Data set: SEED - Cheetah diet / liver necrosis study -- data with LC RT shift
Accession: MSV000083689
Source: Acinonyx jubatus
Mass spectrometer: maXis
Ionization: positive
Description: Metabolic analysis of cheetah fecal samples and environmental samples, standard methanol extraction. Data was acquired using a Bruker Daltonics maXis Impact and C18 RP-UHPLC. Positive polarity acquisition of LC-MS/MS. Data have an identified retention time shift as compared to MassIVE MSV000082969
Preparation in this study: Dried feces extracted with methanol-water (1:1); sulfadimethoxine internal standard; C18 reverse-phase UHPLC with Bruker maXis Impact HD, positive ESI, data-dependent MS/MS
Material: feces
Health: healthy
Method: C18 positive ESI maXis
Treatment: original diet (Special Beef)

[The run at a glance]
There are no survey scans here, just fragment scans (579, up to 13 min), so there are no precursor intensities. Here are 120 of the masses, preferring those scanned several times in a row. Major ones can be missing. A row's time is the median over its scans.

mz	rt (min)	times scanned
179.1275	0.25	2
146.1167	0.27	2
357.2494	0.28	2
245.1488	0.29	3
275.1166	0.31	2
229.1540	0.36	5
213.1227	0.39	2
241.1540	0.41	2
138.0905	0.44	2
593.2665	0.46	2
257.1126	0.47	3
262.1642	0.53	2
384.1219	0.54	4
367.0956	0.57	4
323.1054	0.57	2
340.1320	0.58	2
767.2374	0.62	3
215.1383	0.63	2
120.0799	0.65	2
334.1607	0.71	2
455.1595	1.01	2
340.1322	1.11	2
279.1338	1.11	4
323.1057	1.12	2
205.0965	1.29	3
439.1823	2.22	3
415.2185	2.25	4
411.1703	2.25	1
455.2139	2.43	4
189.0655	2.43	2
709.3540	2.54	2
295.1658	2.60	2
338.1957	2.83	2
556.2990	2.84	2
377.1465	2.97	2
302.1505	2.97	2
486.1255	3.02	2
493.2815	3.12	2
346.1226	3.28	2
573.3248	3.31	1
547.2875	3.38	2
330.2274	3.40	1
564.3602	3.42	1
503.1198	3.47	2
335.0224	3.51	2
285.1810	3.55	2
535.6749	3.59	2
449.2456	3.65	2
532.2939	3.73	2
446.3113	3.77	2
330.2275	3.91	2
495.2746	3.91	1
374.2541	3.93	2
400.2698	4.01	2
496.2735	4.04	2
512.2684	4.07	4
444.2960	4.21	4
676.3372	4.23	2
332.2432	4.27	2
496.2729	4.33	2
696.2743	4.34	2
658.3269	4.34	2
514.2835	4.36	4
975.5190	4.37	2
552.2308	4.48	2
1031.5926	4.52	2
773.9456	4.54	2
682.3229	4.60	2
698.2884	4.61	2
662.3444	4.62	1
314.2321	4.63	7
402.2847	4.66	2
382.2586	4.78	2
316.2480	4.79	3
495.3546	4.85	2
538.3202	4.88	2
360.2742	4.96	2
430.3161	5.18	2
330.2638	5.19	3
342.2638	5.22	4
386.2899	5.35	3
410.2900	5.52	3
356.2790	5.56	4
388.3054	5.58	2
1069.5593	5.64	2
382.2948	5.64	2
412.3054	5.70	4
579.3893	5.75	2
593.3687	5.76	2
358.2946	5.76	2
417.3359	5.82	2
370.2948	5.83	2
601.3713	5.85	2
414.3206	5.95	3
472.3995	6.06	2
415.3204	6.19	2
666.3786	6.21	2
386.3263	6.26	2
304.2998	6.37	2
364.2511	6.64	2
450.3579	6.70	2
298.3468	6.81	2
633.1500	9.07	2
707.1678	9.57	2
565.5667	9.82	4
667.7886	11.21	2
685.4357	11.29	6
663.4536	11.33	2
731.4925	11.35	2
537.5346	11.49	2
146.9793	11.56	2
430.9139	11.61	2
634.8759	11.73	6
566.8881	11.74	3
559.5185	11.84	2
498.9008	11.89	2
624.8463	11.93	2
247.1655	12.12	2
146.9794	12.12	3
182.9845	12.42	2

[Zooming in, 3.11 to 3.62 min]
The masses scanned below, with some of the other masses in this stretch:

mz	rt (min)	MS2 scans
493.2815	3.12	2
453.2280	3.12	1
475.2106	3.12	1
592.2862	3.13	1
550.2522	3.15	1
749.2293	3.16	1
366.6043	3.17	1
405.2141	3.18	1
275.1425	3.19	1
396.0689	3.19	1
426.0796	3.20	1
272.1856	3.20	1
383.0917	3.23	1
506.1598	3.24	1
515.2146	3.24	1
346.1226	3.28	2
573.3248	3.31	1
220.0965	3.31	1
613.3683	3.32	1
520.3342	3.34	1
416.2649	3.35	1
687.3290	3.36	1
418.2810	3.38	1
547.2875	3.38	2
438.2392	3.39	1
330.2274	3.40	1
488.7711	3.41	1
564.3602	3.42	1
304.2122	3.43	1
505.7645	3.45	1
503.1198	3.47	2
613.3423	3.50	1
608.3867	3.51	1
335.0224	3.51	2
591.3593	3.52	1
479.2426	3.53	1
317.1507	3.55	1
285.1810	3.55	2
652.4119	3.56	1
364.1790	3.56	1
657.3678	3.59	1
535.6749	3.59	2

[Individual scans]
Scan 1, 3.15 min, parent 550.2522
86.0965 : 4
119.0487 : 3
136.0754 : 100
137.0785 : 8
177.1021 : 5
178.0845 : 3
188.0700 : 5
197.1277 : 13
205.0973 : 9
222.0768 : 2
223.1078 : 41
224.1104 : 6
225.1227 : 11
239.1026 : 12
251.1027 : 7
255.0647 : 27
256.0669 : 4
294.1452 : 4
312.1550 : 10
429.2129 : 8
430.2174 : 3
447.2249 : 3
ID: C25H36N5O9+; most likely C25H35N5O9 as [M+H]+. No structure assigned.
Peaks:
  136.0754 C8H10NO+
  177.1021 C10H13N2O+
  188.0700 C11H10NO2+
  197.1277 C10H17N2O2+
  205.0973 C11H13N2O2+
  223.1078 C11H15N2O3+
  225.1227 C11H17N2O3+
  239.1026 C11H15N2O4+
  251.1027 C12H15N2O4+
  312.1550 C14H22N3O5+
  429.2129 C22H29N4O5+
Structure candidates for C25H35N5O9 [M+H]+, most likely first:
  CC(C)CC(NC(=O)C1CCC(=O)N1)C(=O)NC(CO)C(=O)NC(Cc1ccc(O)cc1)C(=O)NCC(=O)O (in silico): 12%
  CCC(C)C(NC(=O)C1CCC(=O)N1)C(=O)NC(CO)C(=O)NC(Cc1ccc(O)cc1)C(=O)NCC(=O)O (in silico): 4%
  other: 84%

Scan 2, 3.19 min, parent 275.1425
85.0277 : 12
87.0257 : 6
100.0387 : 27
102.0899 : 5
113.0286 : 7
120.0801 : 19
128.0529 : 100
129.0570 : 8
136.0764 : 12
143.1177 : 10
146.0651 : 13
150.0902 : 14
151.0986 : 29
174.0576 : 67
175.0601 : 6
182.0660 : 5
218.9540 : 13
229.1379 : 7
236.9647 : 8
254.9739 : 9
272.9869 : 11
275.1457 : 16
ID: Formula candidates: C12H23N2O3S+, score 0.79. If right, neutral C12H22N2O3S, [M+H]+. Assuming C12H23N2O3S+: assigned product ions: 174.0576 C7H12NO2S+, 150.0902 C9H12NO+, 143.1177 C7H15N2O+, 128.0529 C6H10NS+, 120.0801 C8H10N+, 100.0387 C4H6NO2+, 87.0257 C4H7S+, 85.0277 C4H5O2+.

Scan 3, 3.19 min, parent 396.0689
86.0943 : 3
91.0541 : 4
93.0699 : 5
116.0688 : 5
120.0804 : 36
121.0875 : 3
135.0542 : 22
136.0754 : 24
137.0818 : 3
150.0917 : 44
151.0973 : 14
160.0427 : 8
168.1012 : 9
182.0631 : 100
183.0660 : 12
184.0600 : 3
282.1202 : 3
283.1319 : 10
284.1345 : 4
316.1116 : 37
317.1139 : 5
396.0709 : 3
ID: C16H18N3O5S2+; most likely C16H17N3O5S2 as [M+H]+. No structure assigned.
Peaks:
  93.0699 C7H9+
  120.0804 C8H10N+
  135.0542 C7H7N2O+
  136.0754 C8H10NO+
  150.0917 C9H12NO+
  160.0427 C6H10NO2S+
  168.1012 C9H14NO2+
  182.0631 C9H12NOS+
  283.1319 C16H17N3O2+•
  316.1116 C16H18N3O2S+ (loss of SO3)
  396.0709 C16H18N3O5S2+ precursor
Structure candidates for C16H17N3O5S2 [M+H]+, most likely first:
  COc1c(C)cnc(CSc2nc3ccc(OS(=O)(=O)O)cc3[nH]2)c1C (in silico): 22%
  other: 78%

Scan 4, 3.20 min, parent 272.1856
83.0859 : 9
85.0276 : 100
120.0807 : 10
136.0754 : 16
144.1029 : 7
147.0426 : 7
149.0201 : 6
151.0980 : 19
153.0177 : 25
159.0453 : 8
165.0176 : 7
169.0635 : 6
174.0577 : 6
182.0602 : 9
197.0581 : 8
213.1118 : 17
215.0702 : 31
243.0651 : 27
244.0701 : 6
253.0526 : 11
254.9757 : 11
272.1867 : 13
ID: Lipid: CAR 7:1 (C14H25NO4, [M+H]+). The chain is known only by its carbons and double bonds.
Peaks:
  83.0859 C6H11+
  85.0276 C4H5O2+
  120.0807 C8H10N+
  136.0754 C8H10NO+
  147.0426 C9H7O2+
  151.0980 C9H13NO+•
  213.1118 C11H17O4+ (loss of C3H9N)
  272.1867 C14H26NO4+ precursor

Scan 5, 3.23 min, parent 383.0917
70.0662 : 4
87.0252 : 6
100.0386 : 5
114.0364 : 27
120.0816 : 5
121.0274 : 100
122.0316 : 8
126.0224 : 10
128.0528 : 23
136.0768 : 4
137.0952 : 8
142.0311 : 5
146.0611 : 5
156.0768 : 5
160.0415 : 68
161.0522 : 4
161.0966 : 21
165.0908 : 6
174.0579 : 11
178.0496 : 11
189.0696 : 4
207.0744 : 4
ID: C16H19N2O7S+; most likely C16H18N2O7S as [M+H]+. No structure assigned.
Peaks:
  87.0252 C4H7S+
  100.0386 C4H6NO2+
  114.0364 C5H8NS+
  121.0274 C7H5O2+
  126.0224 C2H8NO3S+
  128.0528 C6H10NS+
  137.0952 C9H13O+
  142.0311 C6H8NOS+
  160.0415 C6H10NO2S+
  161.0966 C11H13O+
  165.0908 C10H13O2+
  174.0579 C7H12NO2S+
  178.0496 C9H8NO3+
Structure candidates for C16H18N2O7S [M+H]+, most likely first:
  CC1(C)SC(C(NC(=O)C(=O)c2ccc(O)cc2)C(=O)O)NC1C(=O)O (in silico): 22%
  other: 78%

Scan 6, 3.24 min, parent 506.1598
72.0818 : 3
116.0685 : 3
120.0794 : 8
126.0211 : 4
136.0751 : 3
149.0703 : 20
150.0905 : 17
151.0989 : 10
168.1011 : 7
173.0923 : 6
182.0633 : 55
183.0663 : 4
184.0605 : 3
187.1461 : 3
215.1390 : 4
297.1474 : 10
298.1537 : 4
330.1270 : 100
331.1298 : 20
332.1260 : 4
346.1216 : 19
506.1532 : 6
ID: C23H28N3O8S+; most likely C23H27N3O8S as [M+H]+. No structure assigned. Likely class: Benzimidazoles.
Peaks:
  120.0794 C8H10N+
  126.0211 C2H8NO3S+
  149.0703 C8H9N2O+
  150.0905 C9H12NO+
  168.1011 C9H14NO2+
  173.0923 C7H13N2O3+
  182.0633 C9H12NOS+
  330.1270 C17H20N3O2S+
  346.1216 C17H20N3O3S+
  506.1532 C23H28N3O8S+ precursor

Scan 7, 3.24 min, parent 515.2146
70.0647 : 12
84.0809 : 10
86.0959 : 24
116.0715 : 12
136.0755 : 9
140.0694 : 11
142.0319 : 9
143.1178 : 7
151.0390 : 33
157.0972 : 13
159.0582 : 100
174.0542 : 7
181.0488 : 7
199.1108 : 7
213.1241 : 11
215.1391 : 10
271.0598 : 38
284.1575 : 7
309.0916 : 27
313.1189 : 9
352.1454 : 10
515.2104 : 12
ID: Small ions: 143.1178 C7H15N2O+, 136.0755 C8H10NO+, 86.0959 C5H12N+, 84.0809 C5H10N+, 70.0647 C4H8N+.

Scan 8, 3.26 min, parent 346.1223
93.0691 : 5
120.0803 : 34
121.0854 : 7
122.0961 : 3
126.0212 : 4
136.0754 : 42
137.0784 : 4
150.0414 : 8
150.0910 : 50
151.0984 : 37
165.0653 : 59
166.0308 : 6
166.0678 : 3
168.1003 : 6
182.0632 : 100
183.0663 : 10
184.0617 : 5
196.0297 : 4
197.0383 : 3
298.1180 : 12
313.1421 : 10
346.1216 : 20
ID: C17H20N3O3S+; most likely C17H19N3O3S as [M+H]+. No structure assigned.
Peaks:
  93.0691 C7H9+
  120.0803 C8H10N+
  136.0754 C8H10NO+
  150.0910 C9H12NO+
  151.0984 C9H13NO+•
  165.0653 C8H9N2O2+
  166.0308 C8H8NOS+
  182.0632 C9H12NOS+
  298.1180 C16H16N3O3+ (loss of CH4S)
  313.1421 C17H19N3O3+•
  346.1216 C17H20N3O3S+ precursor
Structure candidates for C17H19N3O3S [M+H]+, most likely first:
  COc1cc2[nH]c(SCc3ncc(C)c(OC)c3C)nc2cc1O (in silico): 8%
  COc1ccc2c(c1)N=C(SCc1ncc(C)c(OC)c1C)[NH+]2[O-]: 6%
  COc1ccc2nc(SCc3ncc(C)c(OC)c3C)[nH]c2c1O (in silico): 3%
  other: 83%

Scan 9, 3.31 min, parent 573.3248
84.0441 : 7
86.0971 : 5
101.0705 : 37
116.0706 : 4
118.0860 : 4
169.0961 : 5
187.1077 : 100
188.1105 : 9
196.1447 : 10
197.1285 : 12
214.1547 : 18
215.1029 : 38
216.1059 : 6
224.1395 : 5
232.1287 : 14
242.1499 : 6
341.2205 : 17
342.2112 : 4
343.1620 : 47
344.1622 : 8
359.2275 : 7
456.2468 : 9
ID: C25H45N6O9+; most likely C25H44N6O9 as [M+H]+. No structure assigned.
Peaks:
  84.0441 C4H6NO+
  86.0971 C5H12N+
  101.0705 C4H9N2O+
  118.0860 C5H12NO2+
  169.0961 C8H13N2O2+
  187.1077 C8H15N2O3+
  196.1447 C10H18N3O+
  197.1285 C10H17N2O2+
  214.1547 C10H20N3O2+
  224.1395 C11H18N3O2+
  232.1287 C9H18N3O4+
  242.1499 C11H20N3O3+
  343.1620 C16H25NO7+•
  359.2275 C16H31N4O5+
Structure candidates for C25H44N6O9 [M+H]+, most likely first:
  CC(C)CC(NC(=O)C(CCC(N)=O)NC(=O)C(NC(=O)C(N)CC(=O)O)C(C)C)C(=O)NC(C(=O)O)C(C)C (in silico): 7%
  CCC(C)C(NC(=O)C(CCC(N)=O)NC(=O)C(NC(=O)C(N)CC(=O)O)C(C)C)C(=O)NC(C(=O)O)C(C)C (in silico): 4%
  other: 89%

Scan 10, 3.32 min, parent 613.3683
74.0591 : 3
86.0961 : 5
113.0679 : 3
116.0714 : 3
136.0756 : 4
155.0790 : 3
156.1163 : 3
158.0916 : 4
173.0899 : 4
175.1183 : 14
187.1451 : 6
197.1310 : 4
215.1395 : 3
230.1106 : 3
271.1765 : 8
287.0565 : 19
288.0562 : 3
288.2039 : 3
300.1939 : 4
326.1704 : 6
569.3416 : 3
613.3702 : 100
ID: Small ions: 158.0916 C6H12N3O2+, 136.0756 C8H10NO+, 86.0961 C5H12N+, 74.0591 C3H8NO+.

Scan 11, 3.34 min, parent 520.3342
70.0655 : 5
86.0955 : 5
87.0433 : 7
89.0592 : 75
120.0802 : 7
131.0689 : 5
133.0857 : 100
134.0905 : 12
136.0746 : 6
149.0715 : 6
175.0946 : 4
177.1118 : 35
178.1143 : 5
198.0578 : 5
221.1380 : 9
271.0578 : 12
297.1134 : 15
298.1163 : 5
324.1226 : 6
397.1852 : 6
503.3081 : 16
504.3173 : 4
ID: Ion formula C22H50NO12+; adduct and structure open. Likely class: Organooxygen compounds.
Peaks:
  87.0433 C4H7O2+
  89.0592 C4H9O2+
  131.0689 C6H11O3+
  133.0857 C6H13O3+
  177.1118 C8H17O4+
  221.1380 C10H21O5+

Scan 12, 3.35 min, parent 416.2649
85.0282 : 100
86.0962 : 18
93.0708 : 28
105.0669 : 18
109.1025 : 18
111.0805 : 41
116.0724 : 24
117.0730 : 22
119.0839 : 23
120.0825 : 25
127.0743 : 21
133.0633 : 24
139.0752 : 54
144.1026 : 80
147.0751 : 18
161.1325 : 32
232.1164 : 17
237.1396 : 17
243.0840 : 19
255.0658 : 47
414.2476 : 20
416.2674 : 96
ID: Small ions: 161.1325 C12H17+, 111.0805 C7H11O+, 86.0962 C5H12N+, 85.0282 C4H5O2+.

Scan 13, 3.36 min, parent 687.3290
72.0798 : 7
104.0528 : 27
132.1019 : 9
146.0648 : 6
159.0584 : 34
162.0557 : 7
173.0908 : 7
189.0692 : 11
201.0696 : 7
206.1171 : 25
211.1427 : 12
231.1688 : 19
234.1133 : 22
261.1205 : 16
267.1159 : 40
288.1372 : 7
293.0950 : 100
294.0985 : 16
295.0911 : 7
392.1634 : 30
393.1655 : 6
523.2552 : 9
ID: Small ions: 173.0908 C7H13N2O3+, 132.1019 C6H14NO2+, 72.0798 C4H10N+.

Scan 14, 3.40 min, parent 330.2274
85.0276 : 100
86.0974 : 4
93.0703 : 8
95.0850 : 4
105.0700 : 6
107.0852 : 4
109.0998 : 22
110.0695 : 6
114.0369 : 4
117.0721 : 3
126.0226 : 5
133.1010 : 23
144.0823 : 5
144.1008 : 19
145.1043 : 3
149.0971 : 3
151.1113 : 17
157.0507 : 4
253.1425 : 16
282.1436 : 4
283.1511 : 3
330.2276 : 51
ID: acylcarnitine; CAR 10:1;O; C17H31NO5; [M+H]+.
Peaks:
  85.0276 C4H5O2+
  93.0703 C7H9+
  105.0700 C8H9+
  107.0852 C8H11+
  133.1010 C10H13+
  144.1008 C7H14NO2+
  151.1113 C10H15O+
  253.1425 C14H21O4+
  330.2276 C17H32NO5+ precursor

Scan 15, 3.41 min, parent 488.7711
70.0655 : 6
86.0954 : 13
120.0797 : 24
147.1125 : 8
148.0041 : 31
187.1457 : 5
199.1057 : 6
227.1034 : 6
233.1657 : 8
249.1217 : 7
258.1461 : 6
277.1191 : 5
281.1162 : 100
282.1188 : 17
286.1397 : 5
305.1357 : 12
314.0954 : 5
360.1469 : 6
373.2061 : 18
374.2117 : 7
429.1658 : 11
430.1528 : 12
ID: Small ions: 147.1125 C6H15N2O2+, 120.0797 C8H10N+, 86.0954 C5H12N+, 70.0655 C4H8N+.

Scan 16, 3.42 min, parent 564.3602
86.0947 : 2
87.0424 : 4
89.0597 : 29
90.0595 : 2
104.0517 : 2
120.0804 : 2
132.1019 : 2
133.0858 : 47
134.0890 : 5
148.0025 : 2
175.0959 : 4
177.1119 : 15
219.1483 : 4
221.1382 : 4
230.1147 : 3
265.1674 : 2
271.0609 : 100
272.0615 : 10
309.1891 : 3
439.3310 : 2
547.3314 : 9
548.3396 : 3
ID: Ion formula C24H54NO13+; adduct and structure open.

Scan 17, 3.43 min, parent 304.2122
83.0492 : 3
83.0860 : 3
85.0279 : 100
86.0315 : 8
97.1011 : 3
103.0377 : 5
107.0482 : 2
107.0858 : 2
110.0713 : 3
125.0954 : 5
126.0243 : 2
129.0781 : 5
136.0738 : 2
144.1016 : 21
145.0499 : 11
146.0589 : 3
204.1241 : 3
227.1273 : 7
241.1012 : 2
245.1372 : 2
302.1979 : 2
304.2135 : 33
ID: [M+H]+ of CAR 8:0;O, C15H29NO5 (rule-based lipid annotation). Only the carbons, unsaturation and extra oxygens of the chain are known.
Peaks:
  85.0279 C4H5O2+
  103.0377 C4H7O3+
  125.0954 C8H13O+
  144.1016 C7H14NO2+
  145.0499 C6H9O4+
  227.1273 C12H19O4+
  304.2135 C15H30NO5+ precursor

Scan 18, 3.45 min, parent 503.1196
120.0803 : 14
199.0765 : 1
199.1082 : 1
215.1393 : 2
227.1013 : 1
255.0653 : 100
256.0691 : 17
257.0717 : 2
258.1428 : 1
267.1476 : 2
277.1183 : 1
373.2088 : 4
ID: Small ions: 120.0803 C8H10N+. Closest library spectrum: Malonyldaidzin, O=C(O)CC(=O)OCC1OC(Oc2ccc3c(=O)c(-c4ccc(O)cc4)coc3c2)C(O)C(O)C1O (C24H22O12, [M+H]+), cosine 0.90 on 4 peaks; too weak to name it.

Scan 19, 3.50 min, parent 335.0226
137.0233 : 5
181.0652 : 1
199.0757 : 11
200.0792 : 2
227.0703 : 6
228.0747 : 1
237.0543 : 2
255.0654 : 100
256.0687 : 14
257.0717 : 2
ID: C15H11O7S+; most likely C15H10O7S as [M+H]+. No structure assigned.
Peaks:
  137.0233 C7H5O3+
  227.0703 C14H11O3+
  255.0654 C15H11O4+ (loss of SO3)
Structure candidates for C15H10O7S [M+H]+, most likely first:
  [3-(4-hydroxyphenyl)-4-oxochromen-7-yl] hydrogen sulfate, O=c1c(-c2ccc(O)cc2)coc2cc(OS(=O)(=O)O)ccc12: 19%
  Daidzein 4'-sulfate, O=c1c(-c2ccc(OS(=O)(=O)O)cc2)coc2cc(O)ccc12: 12%
  other: 69%

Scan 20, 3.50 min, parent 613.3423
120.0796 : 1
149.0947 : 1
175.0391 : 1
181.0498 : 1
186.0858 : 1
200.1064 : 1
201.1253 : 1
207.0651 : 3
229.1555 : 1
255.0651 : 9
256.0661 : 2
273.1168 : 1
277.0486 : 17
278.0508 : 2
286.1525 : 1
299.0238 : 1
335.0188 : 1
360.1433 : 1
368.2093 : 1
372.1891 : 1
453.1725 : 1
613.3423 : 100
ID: Tentative composition C26H54NaO14+. This ion alone may not settle the call.

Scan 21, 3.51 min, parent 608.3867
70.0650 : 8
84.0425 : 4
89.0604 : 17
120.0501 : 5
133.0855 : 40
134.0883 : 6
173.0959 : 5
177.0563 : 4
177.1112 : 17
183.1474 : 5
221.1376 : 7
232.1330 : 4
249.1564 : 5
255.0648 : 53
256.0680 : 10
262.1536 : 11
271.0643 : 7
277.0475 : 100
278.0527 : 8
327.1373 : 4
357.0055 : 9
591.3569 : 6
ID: Tentative composition C26H58NO14+. Likely class: Organooxygen compounds.
Peaks:
  89.0604 C4H9O2+
  133.0855 C6H13O3+
  173.0959 C12H13O+
  177.1112 C8H17O4+
  221.1376 C10H21O5+
  232.1330 C14H18NO2+
  255.0648 C15H11O4+
  271.0643 C8H15O10+
  591.3569 C26H55O14+ (loss of NH3)

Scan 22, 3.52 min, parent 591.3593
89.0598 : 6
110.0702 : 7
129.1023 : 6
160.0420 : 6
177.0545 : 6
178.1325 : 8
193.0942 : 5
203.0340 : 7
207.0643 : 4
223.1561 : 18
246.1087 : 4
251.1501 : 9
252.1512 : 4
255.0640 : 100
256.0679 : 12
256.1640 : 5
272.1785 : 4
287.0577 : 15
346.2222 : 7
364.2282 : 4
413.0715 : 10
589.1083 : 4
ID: [M+H]+ of C26H54O14, probably HO-PEG13-OH, OCCOCCOCCOCCOCCOCCOCCOCCOCCOCCOCCOCCOCCO. A better scan would help confirm this.
Peaks:
  89.0598 C4H9O2+ (*CCOCCO)
  177.0545 C10H9O3+
  203.0340 C11H7O4+
  207.0643 C11H11O4+
  255.0640 C15H11O4+
Structure candidates for C26H54O14 [M+H]+, most likely first:
  HO-PEG13-OH, OCCOCCOCCOCCOCCOCCOCCOCCOCCOCCOCCOCCOCCO: 79%
  other: 21%

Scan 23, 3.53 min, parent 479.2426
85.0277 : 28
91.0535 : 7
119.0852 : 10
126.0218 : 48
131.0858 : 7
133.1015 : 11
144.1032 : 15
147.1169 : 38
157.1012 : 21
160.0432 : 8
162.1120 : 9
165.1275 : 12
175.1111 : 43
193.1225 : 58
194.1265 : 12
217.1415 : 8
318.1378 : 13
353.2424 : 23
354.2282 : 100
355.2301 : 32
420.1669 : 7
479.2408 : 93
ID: Small ions: 165.1275 C11H17O+, 162.1120 C7H16NO3+, 157.1012 C12H13+, 147.1169 C11H15+, 133.1015 C10H13+, 131.0858 C10H11+, 119.0852 C9H11+, 91.0535 C7H7+, 85.0277 C4H5O2+.

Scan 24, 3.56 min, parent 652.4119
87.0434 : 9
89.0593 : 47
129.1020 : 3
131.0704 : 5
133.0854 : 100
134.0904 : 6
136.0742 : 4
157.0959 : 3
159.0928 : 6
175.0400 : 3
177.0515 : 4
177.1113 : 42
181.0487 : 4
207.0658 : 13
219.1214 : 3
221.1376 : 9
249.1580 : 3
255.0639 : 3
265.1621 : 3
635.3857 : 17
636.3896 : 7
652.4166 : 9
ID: C28H58O15, [M+NH4]+: HO-PEG14-OH or an isomer (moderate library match). OCCOCCOCCOCCOCCOCCOCCOCCOCCOCCOCCOCCOCCOCCO.
Peaks:
  87.0434 C4H7O2+
  89.0593 C4H9O2+
  131.0704 C6H11O3+
  133.0854 C6H13O3+
  177.1113 C8H17O4+
  221.1376 C10H21O5+
  635.3857 C28H59O15+ (loss of NH3)
  652.4166 C28H62NO15+ precursor

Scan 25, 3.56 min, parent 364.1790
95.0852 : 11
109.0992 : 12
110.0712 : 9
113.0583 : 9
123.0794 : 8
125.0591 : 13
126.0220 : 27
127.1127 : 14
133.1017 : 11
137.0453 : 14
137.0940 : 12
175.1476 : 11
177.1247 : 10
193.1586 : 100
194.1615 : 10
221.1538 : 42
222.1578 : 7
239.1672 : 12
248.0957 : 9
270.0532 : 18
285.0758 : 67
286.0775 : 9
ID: Small ions: 137.0453 C5H5N4O+, 95.0852 C7H11+.

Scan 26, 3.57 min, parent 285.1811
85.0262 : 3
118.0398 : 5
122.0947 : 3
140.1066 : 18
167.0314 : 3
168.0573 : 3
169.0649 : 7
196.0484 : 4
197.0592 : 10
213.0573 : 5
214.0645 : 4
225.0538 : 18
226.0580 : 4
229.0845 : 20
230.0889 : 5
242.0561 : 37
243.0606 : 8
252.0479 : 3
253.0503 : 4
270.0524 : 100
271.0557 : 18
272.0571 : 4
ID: Ion formula C14H25N2O4+; adduct and structure open. A better scan would help confirm this. Some main peaks are unassigned, so the spectrum may be mixed.

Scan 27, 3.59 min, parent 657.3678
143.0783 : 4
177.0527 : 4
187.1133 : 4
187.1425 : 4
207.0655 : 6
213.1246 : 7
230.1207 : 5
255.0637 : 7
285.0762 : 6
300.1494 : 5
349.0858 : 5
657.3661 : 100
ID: Comes out with scan 24, and the two masses fit one molecule, C28H58O15, as [M+NH4]+ there and [M+Na]+ here. [M+Na]+ of C28H58O15, probably HO-PEG14-OH, OCCOCCOCCOCCOCCOCCOCCOCCOCCOCCOCCOCCOCCOCCO. This ion alone may not settle the call.
Peaks:
  207.0655 C11H11O4+
  255.0637 C15H11O4+
  285.0762 C16H13O5+
  300.1494 C22H20O+•
  657.3661 C28H58NaO15+ precursor

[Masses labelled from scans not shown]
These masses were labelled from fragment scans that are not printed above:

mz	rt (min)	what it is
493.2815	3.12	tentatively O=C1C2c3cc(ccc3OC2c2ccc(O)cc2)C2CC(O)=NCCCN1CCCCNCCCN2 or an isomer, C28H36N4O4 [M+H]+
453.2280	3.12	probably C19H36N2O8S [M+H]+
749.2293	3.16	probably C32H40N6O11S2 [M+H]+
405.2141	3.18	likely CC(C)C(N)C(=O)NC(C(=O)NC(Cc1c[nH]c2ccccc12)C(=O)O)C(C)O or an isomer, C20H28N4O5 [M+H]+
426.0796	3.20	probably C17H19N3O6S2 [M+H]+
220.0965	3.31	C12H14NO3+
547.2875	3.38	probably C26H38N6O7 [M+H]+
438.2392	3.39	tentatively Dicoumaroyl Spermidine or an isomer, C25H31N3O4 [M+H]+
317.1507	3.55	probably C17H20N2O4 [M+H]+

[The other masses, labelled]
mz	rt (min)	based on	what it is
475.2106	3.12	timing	probably [M+Na]+ of the molecule that gives 453.2280 (C19H36N2O8S)
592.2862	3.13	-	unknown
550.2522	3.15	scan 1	probably C25H35N5O9 [M+H]+
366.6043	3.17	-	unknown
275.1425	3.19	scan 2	unknown
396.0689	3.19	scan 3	probably C16H17N3O5S2 [M+H]+
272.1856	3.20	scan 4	CAR 7:1, C14H25NO4 [M+H]+
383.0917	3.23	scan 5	probably C16H18N2O7S [M+H]+
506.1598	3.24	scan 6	probably C23H27N3O8S [M+H]+
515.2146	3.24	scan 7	unknown
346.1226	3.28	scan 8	probably C17H19N3O3S [M+H]+
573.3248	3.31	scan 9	probably C25H44N6O9 [M+H]+
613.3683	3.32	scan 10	unknown
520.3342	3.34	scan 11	C22H50NO12+
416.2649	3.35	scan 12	unknown
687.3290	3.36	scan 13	unknown
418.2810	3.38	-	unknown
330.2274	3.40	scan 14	CAR 10:1;O, C17H31NO5 [M+H]+
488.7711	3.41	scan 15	unknown
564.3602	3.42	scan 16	probably C24H54NO13+
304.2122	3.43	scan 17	CAR 8:0;O, C15H29NO5 [M+H]+
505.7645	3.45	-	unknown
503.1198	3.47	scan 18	unknown
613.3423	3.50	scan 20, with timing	probably [M+Na]+ of the molecule that gives 591.3593 (likely HO-PEG13-OH), usually a lab contaminant
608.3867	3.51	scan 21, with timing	probably [M+NH4]+ of the molecule that gives 591.3593 (likely HO-PEG13-OH), usually a lab contaminant
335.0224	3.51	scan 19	probably C15H10O7S [M+H]+
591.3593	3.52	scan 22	likely HO-PEG13-OH, C26H54O14 [M+H]+, usually a lab contaminant
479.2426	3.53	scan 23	unknown
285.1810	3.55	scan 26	probably C14H25N2O4+ (the spectrum may be mixed)
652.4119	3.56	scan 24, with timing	probably [M+NH4]+ of the molecule that gives 657.3678 (likely HO-PEG14-OH), usually a lab contaminant
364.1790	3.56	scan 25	unknown
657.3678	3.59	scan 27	likely HO-PEG14-OH, C28H58O15 [M+Na]+, usually a lab contaminant
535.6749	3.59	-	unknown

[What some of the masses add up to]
- At 3.12 min, 2 masses probably come from one molecule, C19H36N2O8S: 453.2280 [M+H]+ and 475.2106 [M+Na]+.
- At 3.52 min, 3 masses probably come from one molecule, likely HO-PEG13-OH (C26H54O14), usually a lab contaminant: 591.3593 [M+H]+, 613.3423 [M+Na]+ and 608.3867 [M+NH4]+.
- At 3.59 min, 2 masses probably come from one molecule, likely HO-PEG14-OH (C28H58O15), usually a lab contaminant: 657.3678 [M+Na]+ and 652.4119 [M+NH4]+.